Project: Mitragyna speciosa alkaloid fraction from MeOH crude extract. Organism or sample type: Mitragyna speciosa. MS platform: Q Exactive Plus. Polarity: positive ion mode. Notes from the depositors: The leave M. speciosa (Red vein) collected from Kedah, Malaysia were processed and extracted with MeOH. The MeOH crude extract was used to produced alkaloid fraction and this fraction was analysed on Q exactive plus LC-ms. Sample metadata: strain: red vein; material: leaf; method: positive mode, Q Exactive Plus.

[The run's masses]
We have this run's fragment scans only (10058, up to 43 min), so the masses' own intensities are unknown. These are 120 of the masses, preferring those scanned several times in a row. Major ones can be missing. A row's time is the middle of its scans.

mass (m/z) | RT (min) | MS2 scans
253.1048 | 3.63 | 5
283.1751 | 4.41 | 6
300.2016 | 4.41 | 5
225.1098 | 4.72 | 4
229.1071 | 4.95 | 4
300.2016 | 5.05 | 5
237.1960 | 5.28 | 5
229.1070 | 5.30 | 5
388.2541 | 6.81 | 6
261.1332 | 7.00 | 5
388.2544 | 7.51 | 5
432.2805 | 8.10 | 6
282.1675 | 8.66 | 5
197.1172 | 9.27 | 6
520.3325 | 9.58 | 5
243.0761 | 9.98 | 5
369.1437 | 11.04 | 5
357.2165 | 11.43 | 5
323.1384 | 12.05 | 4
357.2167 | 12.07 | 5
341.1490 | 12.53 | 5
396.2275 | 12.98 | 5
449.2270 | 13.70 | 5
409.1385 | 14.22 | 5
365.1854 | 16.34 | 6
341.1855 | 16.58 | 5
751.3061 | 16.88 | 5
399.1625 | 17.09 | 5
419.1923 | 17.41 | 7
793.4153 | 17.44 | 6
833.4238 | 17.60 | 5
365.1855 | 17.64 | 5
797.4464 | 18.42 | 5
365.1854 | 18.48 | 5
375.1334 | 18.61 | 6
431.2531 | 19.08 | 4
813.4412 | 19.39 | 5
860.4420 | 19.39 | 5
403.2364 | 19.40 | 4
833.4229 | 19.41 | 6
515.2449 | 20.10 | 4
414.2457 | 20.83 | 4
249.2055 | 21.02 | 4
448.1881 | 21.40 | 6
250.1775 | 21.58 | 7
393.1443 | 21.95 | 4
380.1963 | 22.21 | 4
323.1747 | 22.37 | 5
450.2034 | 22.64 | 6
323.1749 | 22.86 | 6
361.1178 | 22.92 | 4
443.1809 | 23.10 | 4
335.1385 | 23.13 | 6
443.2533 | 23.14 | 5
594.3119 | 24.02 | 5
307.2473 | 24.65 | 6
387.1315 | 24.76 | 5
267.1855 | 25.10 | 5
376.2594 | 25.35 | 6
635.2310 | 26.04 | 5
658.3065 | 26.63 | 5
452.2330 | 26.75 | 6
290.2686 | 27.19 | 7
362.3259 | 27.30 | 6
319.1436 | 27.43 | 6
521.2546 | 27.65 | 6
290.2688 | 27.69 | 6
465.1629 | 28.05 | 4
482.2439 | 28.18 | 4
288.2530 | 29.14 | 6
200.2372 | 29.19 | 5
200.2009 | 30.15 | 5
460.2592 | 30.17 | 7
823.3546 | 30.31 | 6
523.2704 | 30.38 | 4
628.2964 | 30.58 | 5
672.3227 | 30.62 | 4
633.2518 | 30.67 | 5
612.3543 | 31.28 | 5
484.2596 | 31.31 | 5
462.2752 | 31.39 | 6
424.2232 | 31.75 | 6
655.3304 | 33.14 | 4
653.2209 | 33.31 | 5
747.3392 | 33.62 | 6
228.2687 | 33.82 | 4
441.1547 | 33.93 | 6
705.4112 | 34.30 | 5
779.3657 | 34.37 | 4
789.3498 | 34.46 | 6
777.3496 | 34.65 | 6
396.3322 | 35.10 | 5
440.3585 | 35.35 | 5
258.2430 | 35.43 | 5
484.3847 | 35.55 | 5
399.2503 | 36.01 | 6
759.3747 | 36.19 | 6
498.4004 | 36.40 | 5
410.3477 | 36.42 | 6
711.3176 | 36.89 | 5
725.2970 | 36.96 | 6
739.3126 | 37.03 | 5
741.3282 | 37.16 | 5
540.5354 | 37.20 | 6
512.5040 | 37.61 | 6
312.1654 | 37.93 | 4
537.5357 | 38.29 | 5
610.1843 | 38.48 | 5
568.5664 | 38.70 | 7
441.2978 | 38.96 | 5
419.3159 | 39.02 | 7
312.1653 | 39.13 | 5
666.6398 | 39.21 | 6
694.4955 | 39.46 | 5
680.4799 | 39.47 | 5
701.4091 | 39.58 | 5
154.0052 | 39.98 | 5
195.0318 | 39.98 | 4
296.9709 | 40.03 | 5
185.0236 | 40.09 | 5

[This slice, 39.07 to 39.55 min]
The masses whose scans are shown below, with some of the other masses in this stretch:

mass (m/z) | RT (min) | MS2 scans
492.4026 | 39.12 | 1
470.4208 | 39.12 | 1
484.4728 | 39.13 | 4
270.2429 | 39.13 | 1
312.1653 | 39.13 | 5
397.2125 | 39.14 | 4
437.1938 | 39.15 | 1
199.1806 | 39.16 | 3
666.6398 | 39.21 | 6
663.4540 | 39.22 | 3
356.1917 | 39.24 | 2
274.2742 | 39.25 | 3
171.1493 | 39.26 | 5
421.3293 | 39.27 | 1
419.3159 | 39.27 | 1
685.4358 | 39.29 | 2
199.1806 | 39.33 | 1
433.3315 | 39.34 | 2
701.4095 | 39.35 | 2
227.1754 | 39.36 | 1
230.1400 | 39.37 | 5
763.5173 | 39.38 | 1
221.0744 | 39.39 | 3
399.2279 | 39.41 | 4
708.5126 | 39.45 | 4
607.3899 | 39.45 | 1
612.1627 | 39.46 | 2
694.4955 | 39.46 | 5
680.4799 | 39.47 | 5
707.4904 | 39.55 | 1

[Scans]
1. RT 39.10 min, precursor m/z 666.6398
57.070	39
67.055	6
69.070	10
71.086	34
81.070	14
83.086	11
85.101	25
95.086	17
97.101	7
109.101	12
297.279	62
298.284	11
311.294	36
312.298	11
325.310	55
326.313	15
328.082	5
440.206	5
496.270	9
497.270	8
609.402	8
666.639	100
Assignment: Best ion formula, uncertain: C42H84NO4+. (p = 0.83).
Annotated peaks:
666.639 = C42H84NO4+ (precursor)
325.310 = C21H41O2+
311.294 = C20H39O2+
297.279 = C19H37O2+
109.101 = C8H13+
97.101 = C7H13+
95.086 = C7H11+
85.101 = C6H13+
83.086 = C6H11+
81.070 = C6H9+
71.086 = C5H11+
69.070 = C5H9+
67.055 = C5H7+
57.070 = C4H9+

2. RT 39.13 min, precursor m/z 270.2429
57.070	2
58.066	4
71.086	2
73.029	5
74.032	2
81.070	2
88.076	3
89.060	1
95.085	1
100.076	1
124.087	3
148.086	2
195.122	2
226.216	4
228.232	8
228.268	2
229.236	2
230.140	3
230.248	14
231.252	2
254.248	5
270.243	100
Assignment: The ion is C16H32NO2+. (p = 0.99).
Annotated peaks:
270.243 = C16H32NO2+ (precursor)
228.232 = C14H30NO+ (C2H2O lost)
226.216 = C14H28NO+ (C2H4O lost)
100.076 = C5H10NO+
95.085 = C7H11+
88.076 = C4H10NO+
81.070 = C6H9+
73.029 = C3H5O2+
71.086 = C5H11+
58.066 = C3H8N+
57.070 = C4H9+
Chance of each structure:
Cioteronel, CCC(CCCCC1CCC2CC(=O)CC12)OC as [M+NH4]+: 0.06
Lauryl diethanolamide, CCCCCCCCCCCC(=O)N(CCO)CCO as [M+H-H2O]+: 0.05
other: 0.89

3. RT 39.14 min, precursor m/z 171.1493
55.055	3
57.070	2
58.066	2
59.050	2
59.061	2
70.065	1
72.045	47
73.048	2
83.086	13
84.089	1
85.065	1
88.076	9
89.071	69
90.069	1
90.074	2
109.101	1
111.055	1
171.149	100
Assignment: Likely formula C9H18N2O ([M+H]+, ion C9H19N2O+). (p = 0.89).
Annotated peaks:
171.149 = C9H19N2O+ (precursor)
89.071 = C3H9N2O+ (C6H10 lost)
88.076 = C4H10NO+ (C5H9N lost)
83.086 = C6H11+ (C3H8N2O lost)
72.045 = C3H6NO+ (C6H13N lost)
55.055 = C4H7+
Chance of each structure for C9H18N2O [M+H]+:
3-Cyclohexyl-1,1-dimethylurea, CN(C)C(=O)NC1CCCCC1: 0.14
other: 0.86

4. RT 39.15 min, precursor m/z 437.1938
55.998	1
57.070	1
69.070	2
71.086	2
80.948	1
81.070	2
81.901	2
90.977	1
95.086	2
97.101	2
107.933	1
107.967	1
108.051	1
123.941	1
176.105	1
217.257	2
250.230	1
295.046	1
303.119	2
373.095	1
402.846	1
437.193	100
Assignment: Best ion formula, uncertain: C24H30NaO6+.

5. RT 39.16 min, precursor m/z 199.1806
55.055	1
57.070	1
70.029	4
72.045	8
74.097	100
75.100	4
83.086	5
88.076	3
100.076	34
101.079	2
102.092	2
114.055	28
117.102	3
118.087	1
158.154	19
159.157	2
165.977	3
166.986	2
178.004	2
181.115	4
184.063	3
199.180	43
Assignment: Likely formula C11H22N2O ([M+H]+, ion C11H23N2O+). (p = 0.91). Class: Organic carbonic acids and derivatives.
Annotated peaks:
199.180 = C11H23N2O+ (precursor)
158.154 = C9H20NO+ (C2H3N lost)
100.076 = C5H10NO+ (C6H13N lost)
83.086 = C6H11+
74.097 = C4H12N+
72.045 = C3H6NO+
Chance of each structure for C11H22N2O [M+H]+:
3-cyclohexyl-1,1-diethylurea, CCN(CC)C(=O)NC1CCCCC1: 0.20
other: 0.80

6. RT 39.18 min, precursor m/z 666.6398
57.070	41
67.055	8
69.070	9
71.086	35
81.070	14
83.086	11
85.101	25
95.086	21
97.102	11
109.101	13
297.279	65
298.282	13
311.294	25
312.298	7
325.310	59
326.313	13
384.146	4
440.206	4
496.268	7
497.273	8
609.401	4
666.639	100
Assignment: Best ion formula, uncertain: C42H84NO4+. (p = 0.83).
Annotated peaks:
666.639 = C42H84NO4+ (precursor)
325.310 = C21H41O2+
311.294 = C20H39O2+
297.279 = C19H37O2+
109.101 = C8H13+
97.102 = C7H13+
95.086 = C7H11+
85.101 = C6H13+
83.086 = C6H11+
81.070 = C6H9+
71.086 = C5H11+
69.070 = C5H9+
67.055 = C5H7+
57.070 = C4H9+

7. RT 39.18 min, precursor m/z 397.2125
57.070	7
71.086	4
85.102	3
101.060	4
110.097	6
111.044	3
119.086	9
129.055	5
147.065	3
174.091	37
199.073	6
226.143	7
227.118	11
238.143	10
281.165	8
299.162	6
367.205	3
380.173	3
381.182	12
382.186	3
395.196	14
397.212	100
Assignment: Likely formula C23H28N2O4 ([M+H]+, ion C23H29N2O4+). (p = 0.89).
Annotated peaks:
397.212 = C23H29N2O4+ (precursor)
381.182 = C22H25N2O4+ (CH4 lost)
281.165 = C18H21N2O+
238.143 = C13H20NO3+
227.118 = C14H15N2O+
226.143 = C12H20NO3+
174.091 = C11H12NO+
147.065 = C6H11O4+
129.055 = C6H9O3+
119.086 = C9H11+
111.044 = C6H7O2+
110.097 = C7H12N+
101.060 = C5H9O2+
85.102 = C6H13+
71.086 = C5H11+
57.070 = C4H9+
Chance of each structure:
Paynantheine, C=CC1CN2CCc3c([nH]c4cccc(OC)c34)C2CC1C(=COC)C(=O)OC as [M+H]+: 0.05
7-Hydroxymitragynine, CCC1CN2CCC3(O)C(=Nc4cccc(OC)c43)C2CC1C(=COC)C(=O)OC as [M+H-H2O]+: 0.05
other: 0.90

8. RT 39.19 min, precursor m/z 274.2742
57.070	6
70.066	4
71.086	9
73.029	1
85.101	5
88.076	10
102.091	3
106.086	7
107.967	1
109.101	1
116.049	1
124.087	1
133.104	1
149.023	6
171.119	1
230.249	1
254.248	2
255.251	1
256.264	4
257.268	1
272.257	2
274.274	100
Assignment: The ion is C16H36NO2+. (p = 1.00).
Annotated peaks:
274.274 = C16H36NO2+ (precursor)
256.264 = C16H34NO+ (H2O lost)
230.249 = C14H32NO+ (C2H4O lost)
109.101 = C8H13+
85.101 = C6H13+
73.029 = C3H5O2+
71.086 = C5H11+
57.070 = C4H9+

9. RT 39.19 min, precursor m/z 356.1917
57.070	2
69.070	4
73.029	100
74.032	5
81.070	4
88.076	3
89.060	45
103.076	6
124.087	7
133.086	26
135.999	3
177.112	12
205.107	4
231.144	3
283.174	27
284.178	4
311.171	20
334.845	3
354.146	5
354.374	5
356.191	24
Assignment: Likely formula C14H26O9 ([M+NH4]+, ion C14H30NO9+). (p = 0.79).
Annotated peaks:
356.191 = C14H30NO9+ (precursor)
311.171 = C13H27O8+ (CH3NO lost)
283.174 = C12H27O7+ (C2H3NO2 lost)
177.112 = C8H17O4+
133.086 = C6H13O3+
103.076 = C5H11O2+
89.060 = C4H9O2+
73.029 = C3H5O2+
Chance of each structure for C14H26O9 [M+NH4]+:
O=C(O)CCOCCOCCOCCOCCOCCC(=O)O: 0.19
O=COCCOCCOCCOCCOCCOCCOC=O (in silico): 0.14
other: 0.67

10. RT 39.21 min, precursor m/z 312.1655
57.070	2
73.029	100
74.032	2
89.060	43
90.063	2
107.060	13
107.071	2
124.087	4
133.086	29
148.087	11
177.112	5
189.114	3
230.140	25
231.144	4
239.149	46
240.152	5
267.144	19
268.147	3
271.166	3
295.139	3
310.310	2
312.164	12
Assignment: The ion is C12H26NO8+. (p = 0.91).
Annotated peaks:
312.164 = C12H26NO8+ (precursor)
267.144 = C11H23O7+ (CH3NO lost)
239.149 = C10H23O6+ (C2H3NO2 lost)
230.140 = C11H20NO4+
177.112 = C8H17O4+
133.086 = C6H13O3+
89.060 = C4H9O2+
73.029 = C3H5O2+

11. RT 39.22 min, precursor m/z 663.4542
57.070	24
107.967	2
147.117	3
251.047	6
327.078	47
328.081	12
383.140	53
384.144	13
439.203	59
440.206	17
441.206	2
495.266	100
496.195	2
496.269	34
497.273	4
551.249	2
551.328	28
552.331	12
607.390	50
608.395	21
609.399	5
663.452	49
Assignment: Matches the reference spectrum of Tris(2,4-di-tert-butylphenyl)phosphate. Formula C42H63O4P, ion [M+H]+, structure CC(C)(C)c1ccc(OP(=O)(Oc2ccc(C(C)(C)C)cc2C(C)(C)C)Oc2ccc(C(C)(C)C)cc2C(C)(C)C)c(C(C)(C)C)c1.
Annotated peaks:
663.452 = C42H64O4P+ (precursor)
607.390 = C38H56O4P+ (C4H8 lost)
551.328 = C34H48O4P+
495.266 = C30H40O4P+
439.203 = C26H32O4P+
383.140 = C22H24O4P+
327.078 = C18H16O4P+

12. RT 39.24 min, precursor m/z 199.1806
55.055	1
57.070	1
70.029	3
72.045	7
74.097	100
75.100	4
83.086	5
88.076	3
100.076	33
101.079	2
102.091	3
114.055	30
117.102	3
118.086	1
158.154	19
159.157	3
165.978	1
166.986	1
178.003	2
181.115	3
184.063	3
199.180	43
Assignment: Likely formula C11H22N2O ([M+H]+, ion C11H23N2O+). (p = 0.91).
Annotated peaks:
199.180 = C11H23N2O+ (precursor)
158.154 = C9H20NO+ (C2H3N lost)
100.076 = C5H10NO+ (C6H13N lost)
83.086 = C6H11+
74.097 = C4H12N+
72.045 = C3H6NO+
Chance of each structure for C11H22N2O [M+H]+:
3-cyclohexyl-1,1-diethylurea, CCN(CC)C(=O)NC1CCCCC1: 0.20
other: 0.80

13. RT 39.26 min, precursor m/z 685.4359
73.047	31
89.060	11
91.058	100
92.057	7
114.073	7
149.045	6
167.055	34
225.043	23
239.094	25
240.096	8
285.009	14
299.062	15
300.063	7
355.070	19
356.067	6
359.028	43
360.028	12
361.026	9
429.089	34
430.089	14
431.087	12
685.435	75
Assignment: The ion is C42H63NaO4P+. This ion alone may not settle the call.

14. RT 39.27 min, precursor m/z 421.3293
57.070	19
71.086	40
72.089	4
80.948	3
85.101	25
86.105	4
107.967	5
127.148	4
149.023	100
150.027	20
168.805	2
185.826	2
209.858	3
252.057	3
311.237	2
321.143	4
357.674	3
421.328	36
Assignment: Small ions: 85.101 C6H13+, 71.086 C5H11+, 57.070 C4H9+.

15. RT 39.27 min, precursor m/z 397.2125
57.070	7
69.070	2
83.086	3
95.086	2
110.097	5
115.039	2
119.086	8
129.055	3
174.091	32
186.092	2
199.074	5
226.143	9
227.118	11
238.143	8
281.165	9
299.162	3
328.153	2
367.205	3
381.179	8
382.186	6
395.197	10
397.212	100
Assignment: Likely formula C23H28N2O4 ([M+H]+, ion C23H29N2O4+). (p = 0.91).
Annotated peaks:
397.212 = C23H29N2O4+ (precursor)
381.179 = C22H25N2O4+ (CH4 lost)
328.153 = C19H22NO4+ (C4H7N lost)
281.165 = C18H21N2O+
238.143 = C13H20NO3+
227.118 = C14H15N2O+
226.143 = C12H20NO3+
186.092 = C12H12NO+
174.091 = C11H12NO+
129.055 = C6H9O3+
119.086 = C9H11+
115.039 = C5H7O3+
110.097 = C7H12N+
95.086 = C7H11+
83.086 = C6H11+
69.070 = C5H9+
57.070 = C4H9+
Chance of each structure for C23H28N2O4 [M+H]+:
Paynantheine, C=CC1CN2CCc3c([nH]c4cccc(OC)c34)C2CC1C(=COC)C(=O)OC: 0.30
other: 0.70

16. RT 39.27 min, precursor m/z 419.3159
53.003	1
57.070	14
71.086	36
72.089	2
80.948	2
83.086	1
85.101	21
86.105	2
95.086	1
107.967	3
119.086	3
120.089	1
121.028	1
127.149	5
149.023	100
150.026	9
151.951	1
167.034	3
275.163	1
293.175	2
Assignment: Formula C26H42O4 ([M+H]+), rings plus double bonds: 6. No structure assigned.
Annotated peaks:
149.023 = C8H5O3+
127.149 = C9H19+
85.101 = C6H13+
71.086 = C5H11+
57.070 = C4H9+

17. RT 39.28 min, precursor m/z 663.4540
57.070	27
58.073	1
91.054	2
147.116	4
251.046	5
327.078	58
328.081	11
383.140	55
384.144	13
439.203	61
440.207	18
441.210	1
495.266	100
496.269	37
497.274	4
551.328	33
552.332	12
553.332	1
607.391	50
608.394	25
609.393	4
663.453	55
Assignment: [M+H]+, C42H63O4P, CC(C)(C)c1ccc(OP(=O)(Oc2ccc(C(C)(C)C)cc2C(C)(C)C)Oc2ccc(C(C)(C)C)cc2C(C)(C)C)c(C(C)(C)C)c1, Tris(2,4-di-tert-butylphenyl)phosphate [level 2] Regioisomers cannot be ruled out by MS2.
Annotated peaks:
663.453 = C42H64O4P+ (precursor)
607.391 = C38H56O4P+ (C4H8 lost)
551.328 = C34H48O4P+
495.266 = C30H40O4P+
439.203 = C26H32O4P+
383.140 = C22H24O4P+
327.078 = C18H16O4P+

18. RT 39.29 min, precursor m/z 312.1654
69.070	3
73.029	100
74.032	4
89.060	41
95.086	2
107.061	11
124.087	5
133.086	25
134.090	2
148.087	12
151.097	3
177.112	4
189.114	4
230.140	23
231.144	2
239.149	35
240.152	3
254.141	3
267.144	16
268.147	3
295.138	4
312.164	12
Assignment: The ion is C12H26NO8+. (p = 0.91).
Annotated peaks:
312.164 = C12H26NO8+ (precursor)
295.138 = C12H23O8+ (NH3 lost)
267.144 = C11H23O7+ (CH3NO lost)
239.149 = C10H23O6+ (C2H3NO2 lost)
230.140 = C11H20NO4+
133.086 = C6H13O3+
89.060 = C4H9O2+
73.029 = C3H5O2+

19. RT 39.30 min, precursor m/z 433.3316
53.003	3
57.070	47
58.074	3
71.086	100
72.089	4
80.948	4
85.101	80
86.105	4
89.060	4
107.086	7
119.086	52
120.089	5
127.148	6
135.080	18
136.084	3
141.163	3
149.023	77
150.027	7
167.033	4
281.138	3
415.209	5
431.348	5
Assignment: Likely formula C27H44O4 ([M+H]+, ion C27H45O4+). (p = 0.88). Class: Benzene and substituted derivatives.
Annotated peaks:
167.033 = C8H7O4+
149.023 = C8H5O3+
135.080 = C9H11O+
127.148 = C9H19+
119.086 = C9H11+
107.086 = C8H11+
85.101 = C6H13+
71.086 = C5H11+
57.070 = C4H9+
Chance of each structure for C27H44O4 [M+H]+:
CC(C)CCCCCCCOC(=O)c1ccccc1C(=O)OCCCCCCC(C)C: 0.14
2-O-decyl 1-O-nonyl benzene-1,2-dicarboxylate, CCCCCCCCCCOC(=O)c1ccccc1C(=O)OCCCCCCCCC: 0.09
other: 0.77

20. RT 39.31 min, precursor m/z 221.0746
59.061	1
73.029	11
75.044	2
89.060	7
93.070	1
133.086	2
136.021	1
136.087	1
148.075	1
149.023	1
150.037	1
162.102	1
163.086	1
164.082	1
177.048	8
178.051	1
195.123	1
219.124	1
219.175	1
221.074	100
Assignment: The ion is C11H13N2OS+.

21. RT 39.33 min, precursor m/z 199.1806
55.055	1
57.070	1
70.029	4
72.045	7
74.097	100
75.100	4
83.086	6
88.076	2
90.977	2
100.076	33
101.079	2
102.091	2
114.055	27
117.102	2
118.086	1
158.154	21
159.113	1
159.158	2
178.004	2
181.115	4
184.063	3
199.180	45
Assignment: Likely formula C11H22N2O ([M+H]+, ion C11H23N2O+). (p = 0.91). Class: Organic carbonic acids and derivatives.
Annotated peaks:
199.180 = C11H23N2O+ (precursor)
158.154 = C9H20NO+ (C2H3N lost)
100.076 = C5H10NO+ (C6H13N lost)
83.086 = C6H11+
74.097 = C4H12N+
72.045 = C3H6NO+
70.029 = C3H4NO+
Chance of each structure for C11H22N2O [M+H]+:
3-cyclohexyl-1,1-diethylurea, CCN(CC)C(=O)NC1CCCCC1: 0.20
other: 0.80

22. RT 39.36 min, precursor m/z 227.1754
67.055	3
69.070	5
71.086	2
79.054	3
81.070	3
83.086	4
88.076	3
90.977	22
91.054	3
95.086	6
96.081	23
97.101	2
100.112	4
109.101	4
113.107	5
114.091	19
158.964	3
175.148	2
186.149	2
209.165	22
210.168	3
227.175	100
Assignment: Best ion formula, uncertain: C12H23N2O2+. (p = 0.62).
Annotated peaks:
227.175 = C12H23N2O2+ (precursor)
209.165 = C12H21N2O+ (H2O lost)
186.149 = C10H20NO2+ (C2H3N lost)
114.091 = C6H12NO+
113.107 = C6H13N2+
109.101 = C8H13+
100.112 = C6H14N+
97.101 = C7H13+
96.081 = C6H10N+
95.086 = C7H11+
91.054 = C7H7+
88.076 = C4H10NO+
83.086 = C6H11+
81.070 = C6H9+
79.054 = C6H7+
71.086 = C5H11+
69.070 = C5H9+
67.055 = C5H7+

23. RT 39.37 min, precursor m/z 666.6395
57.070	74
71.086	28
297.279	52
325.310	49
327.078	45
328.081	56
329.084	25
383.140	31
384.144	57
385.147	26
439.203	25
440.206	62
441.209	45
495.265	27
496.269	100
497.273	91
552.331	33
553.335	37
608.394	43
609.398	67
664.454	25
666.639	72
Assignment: Best ion formula, uncertain: C42H84NO4+. Some main peaks are unassigned, so the spectrum may be mixed.

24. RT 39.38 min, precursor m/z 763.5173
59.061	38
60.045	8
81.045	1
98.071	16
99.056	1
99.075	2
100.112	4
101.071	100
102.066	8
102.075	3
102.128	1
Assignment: Small ions: 101.071 C4H9N2O+, 60.045 C2H6NO+, 59.061 C2H7N2+.

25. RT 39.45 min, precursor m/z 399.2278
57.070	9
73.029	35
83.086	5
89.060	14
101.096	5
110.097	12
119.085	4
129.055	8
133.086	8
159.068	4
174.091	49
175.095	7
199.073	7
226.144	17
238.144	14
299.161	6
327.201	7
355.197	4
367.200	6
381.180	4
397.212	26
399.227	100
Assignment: Likely Mitragynine, CCC1CN2CCc3c([nH]c4cccc(OC)c34)C2CC1C(=COC)C(=O)OC or a close isomer (C23H30N2O4, [M+H]+). (p = 0.90).
Annotated peaks:
399.227 = C23H31N2O4+ (precursor)
367.200 = C22H27N2O3+ (CH4O lost)
238.144 = C13H20NO3+
226.144 = C12H20NO3+
174.091 = C11H12NO+
129.055 = C6H9O3+
119.085 = C9H11+
110.097 = C7H12N+
101.096 = C6H13O+
83.086 = C6H11+
73.029 = C3H5O2+
57.070 = C4H9+
Chance of each structure for C23H30N2O4 [M+H]+:
Mitragynine, CCC1CN2CCc3c([nH]c4cccc(OC)c34)C2CC1C(=COC)C(=O)OC: 0.12
other: 0.88

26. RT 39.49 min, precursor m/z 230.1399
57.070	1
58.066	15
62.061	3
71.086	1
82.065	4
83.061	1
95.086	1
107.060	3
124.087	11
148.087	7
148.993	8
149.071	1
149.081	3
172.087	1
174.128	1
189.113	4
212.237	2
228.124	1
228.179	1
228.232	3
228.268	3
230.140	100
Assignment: Best ion formula, uncertain: C12H16N5+. (p = 0.64).
Annotated peaks:
230.140 = C12H16N5+ (precursor)
189.113 = C10H13N4+ (C2H3N lost)
172.087 = C10H10N3+ (C2H6N2 lost)
148.087 = C8H10N3+ (C4H6N2 lost)
124.087 = C6H10N3+
107.060 = C6H7N2+
95.086 = C7H11+
83.061 = C4H7N2+
82.065 = C5H8N+
71.086 = C5H11+
58.066 = C3H8N+
57.070 = C4H9+

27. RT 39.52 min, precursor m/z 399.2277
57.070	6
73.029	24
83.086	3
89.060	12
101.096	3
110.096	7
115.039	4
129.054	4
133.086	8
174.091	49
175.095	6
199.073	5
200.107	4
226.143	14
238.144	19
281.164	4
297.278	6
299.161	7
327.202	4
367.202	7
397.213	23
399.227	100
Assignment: Mitragynine, CCC1CN2CCc3c([nH]c4cccc(OC)c34)C2CC1C(=COC)C(=O)OC or a close isomer (C23H30N2O4, [M+H]+). (p = 0.90).
Annotated peaks:
399.227 = C23H31N2O4+ (precursor)
367.202 = C22H27N2O3+ (CH4O lost)
281.164 = C18H21N2O+
238.144 = C13H20NO3+
226.143 = C12H20NO3+
200.107 = C13H14NO+
199.073 = C8H11N2O4+
174.091 = C11H12NO+
129.054 = C6H9O3+
115.039 = C5H7O3+
110.096 = C7H12N+
101.096 = C6H13O+
83.086 = C6H11+
73.029 = C3H5O2+
57.070 = C4H9+
Chance of each structure for C23H30N2O4 [M+H]+:
Mitragynine, CCC1CN2CCc3c([nH]c4cccc(OC)c34)C2CC1C(=COC)C(=O)OC: 0.12
other: 0.88

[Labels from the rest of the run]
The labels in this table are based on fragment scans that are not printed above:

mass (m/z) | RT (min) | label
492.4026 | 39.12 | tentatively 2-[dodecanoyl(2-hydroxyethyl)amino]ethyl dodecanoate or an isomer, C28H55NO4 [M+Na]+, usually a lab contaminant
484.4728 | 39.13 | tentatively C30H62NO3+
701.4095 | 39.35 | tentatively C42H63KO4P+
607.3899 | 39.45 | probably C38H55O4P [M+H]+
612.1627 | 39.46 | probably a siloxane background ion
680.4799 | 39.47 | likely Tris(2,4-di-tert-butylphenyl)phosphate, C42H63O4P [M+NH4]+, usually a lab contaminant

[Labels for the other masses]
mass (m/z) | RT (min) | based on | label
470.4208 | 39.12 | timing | probably [M+H]+ of the molecule that gives 492.4026 (C28H55NO4), usually a lab contaminant
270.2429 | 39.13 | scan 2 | C16H32NO2+
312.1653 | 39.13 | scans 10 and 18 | C12H26NO8+
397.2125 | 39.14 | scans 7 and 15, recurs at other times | probably C23H28N2O4 [M+H]+ (perhaps background, or a peak's tail)
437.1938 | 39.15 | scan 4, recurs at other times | tentatively C24H30NaO6+ (perhaps background, or a peak's tail)
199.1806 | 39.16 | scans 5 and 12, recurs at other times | probably C11H22N2O [M+H]+ (perhaps background, or a peak's tail)
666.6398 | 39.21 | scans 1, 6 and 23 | tentatively C42H84NO4+
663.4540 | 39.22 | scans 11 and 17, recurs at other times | putatively Tris(2,4-di-tert-butylphenyl)phosphate, C42H63O4P [M+H]+, usually a lab contaminant (perhaps background, or a peak's tail)
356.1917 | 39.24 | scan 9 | probably C14H26O9 [M+NH4]+
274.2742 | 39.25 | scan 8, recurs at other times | C16H36NO2+ (perhaps background, or a peak's tail)
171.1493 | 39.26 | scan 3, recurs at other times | probably C9H18N2O [M+H]+ (perhaps background, or a peak's tail)
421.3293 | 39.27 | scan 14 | unassigned
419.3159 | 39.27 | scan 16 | probably C26H42O4 [M+H]+
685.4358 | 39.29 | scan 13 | probably C42H63NaO4P+
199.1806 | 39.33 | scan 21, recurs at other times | probably C11H22N2O [M+H]+ (perhaps background, or a peak's tail)
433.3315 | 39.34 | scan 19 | probably C27H44O4 [M+H]+
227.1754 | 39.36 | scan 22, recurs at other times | tentatively C12H23N2O2+ (perhaps background, or a peak's tail)
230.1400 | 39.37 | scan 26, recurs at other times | tentatively C12H16N5+ (perhaps background, or a peak's tail)
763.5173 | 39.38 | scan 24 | unassigned
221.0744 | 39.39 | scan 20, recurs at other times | probably C11H13N2OS+ (perhaps background, or a peak's tail)
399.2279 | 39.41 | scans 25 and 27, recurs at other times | likely Mitragynine or an isomer, C23H30N2O4 [M+H]+ (perhaps background, or a peak's tail)
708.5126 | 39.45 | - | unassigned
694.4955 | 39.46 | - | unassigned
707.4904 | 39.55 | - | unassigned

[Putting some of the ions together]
- At 39.12 min, 2 masses probably come from one molecule, tentatively 2-[dodecanoyl(2-hydroxyethyl)amino]ethyl dodecanoate or an isomer (C28H55NO4), usually a lab contaminant: 492.4026 [M+Na]+ and 470.4208 [M+H]+.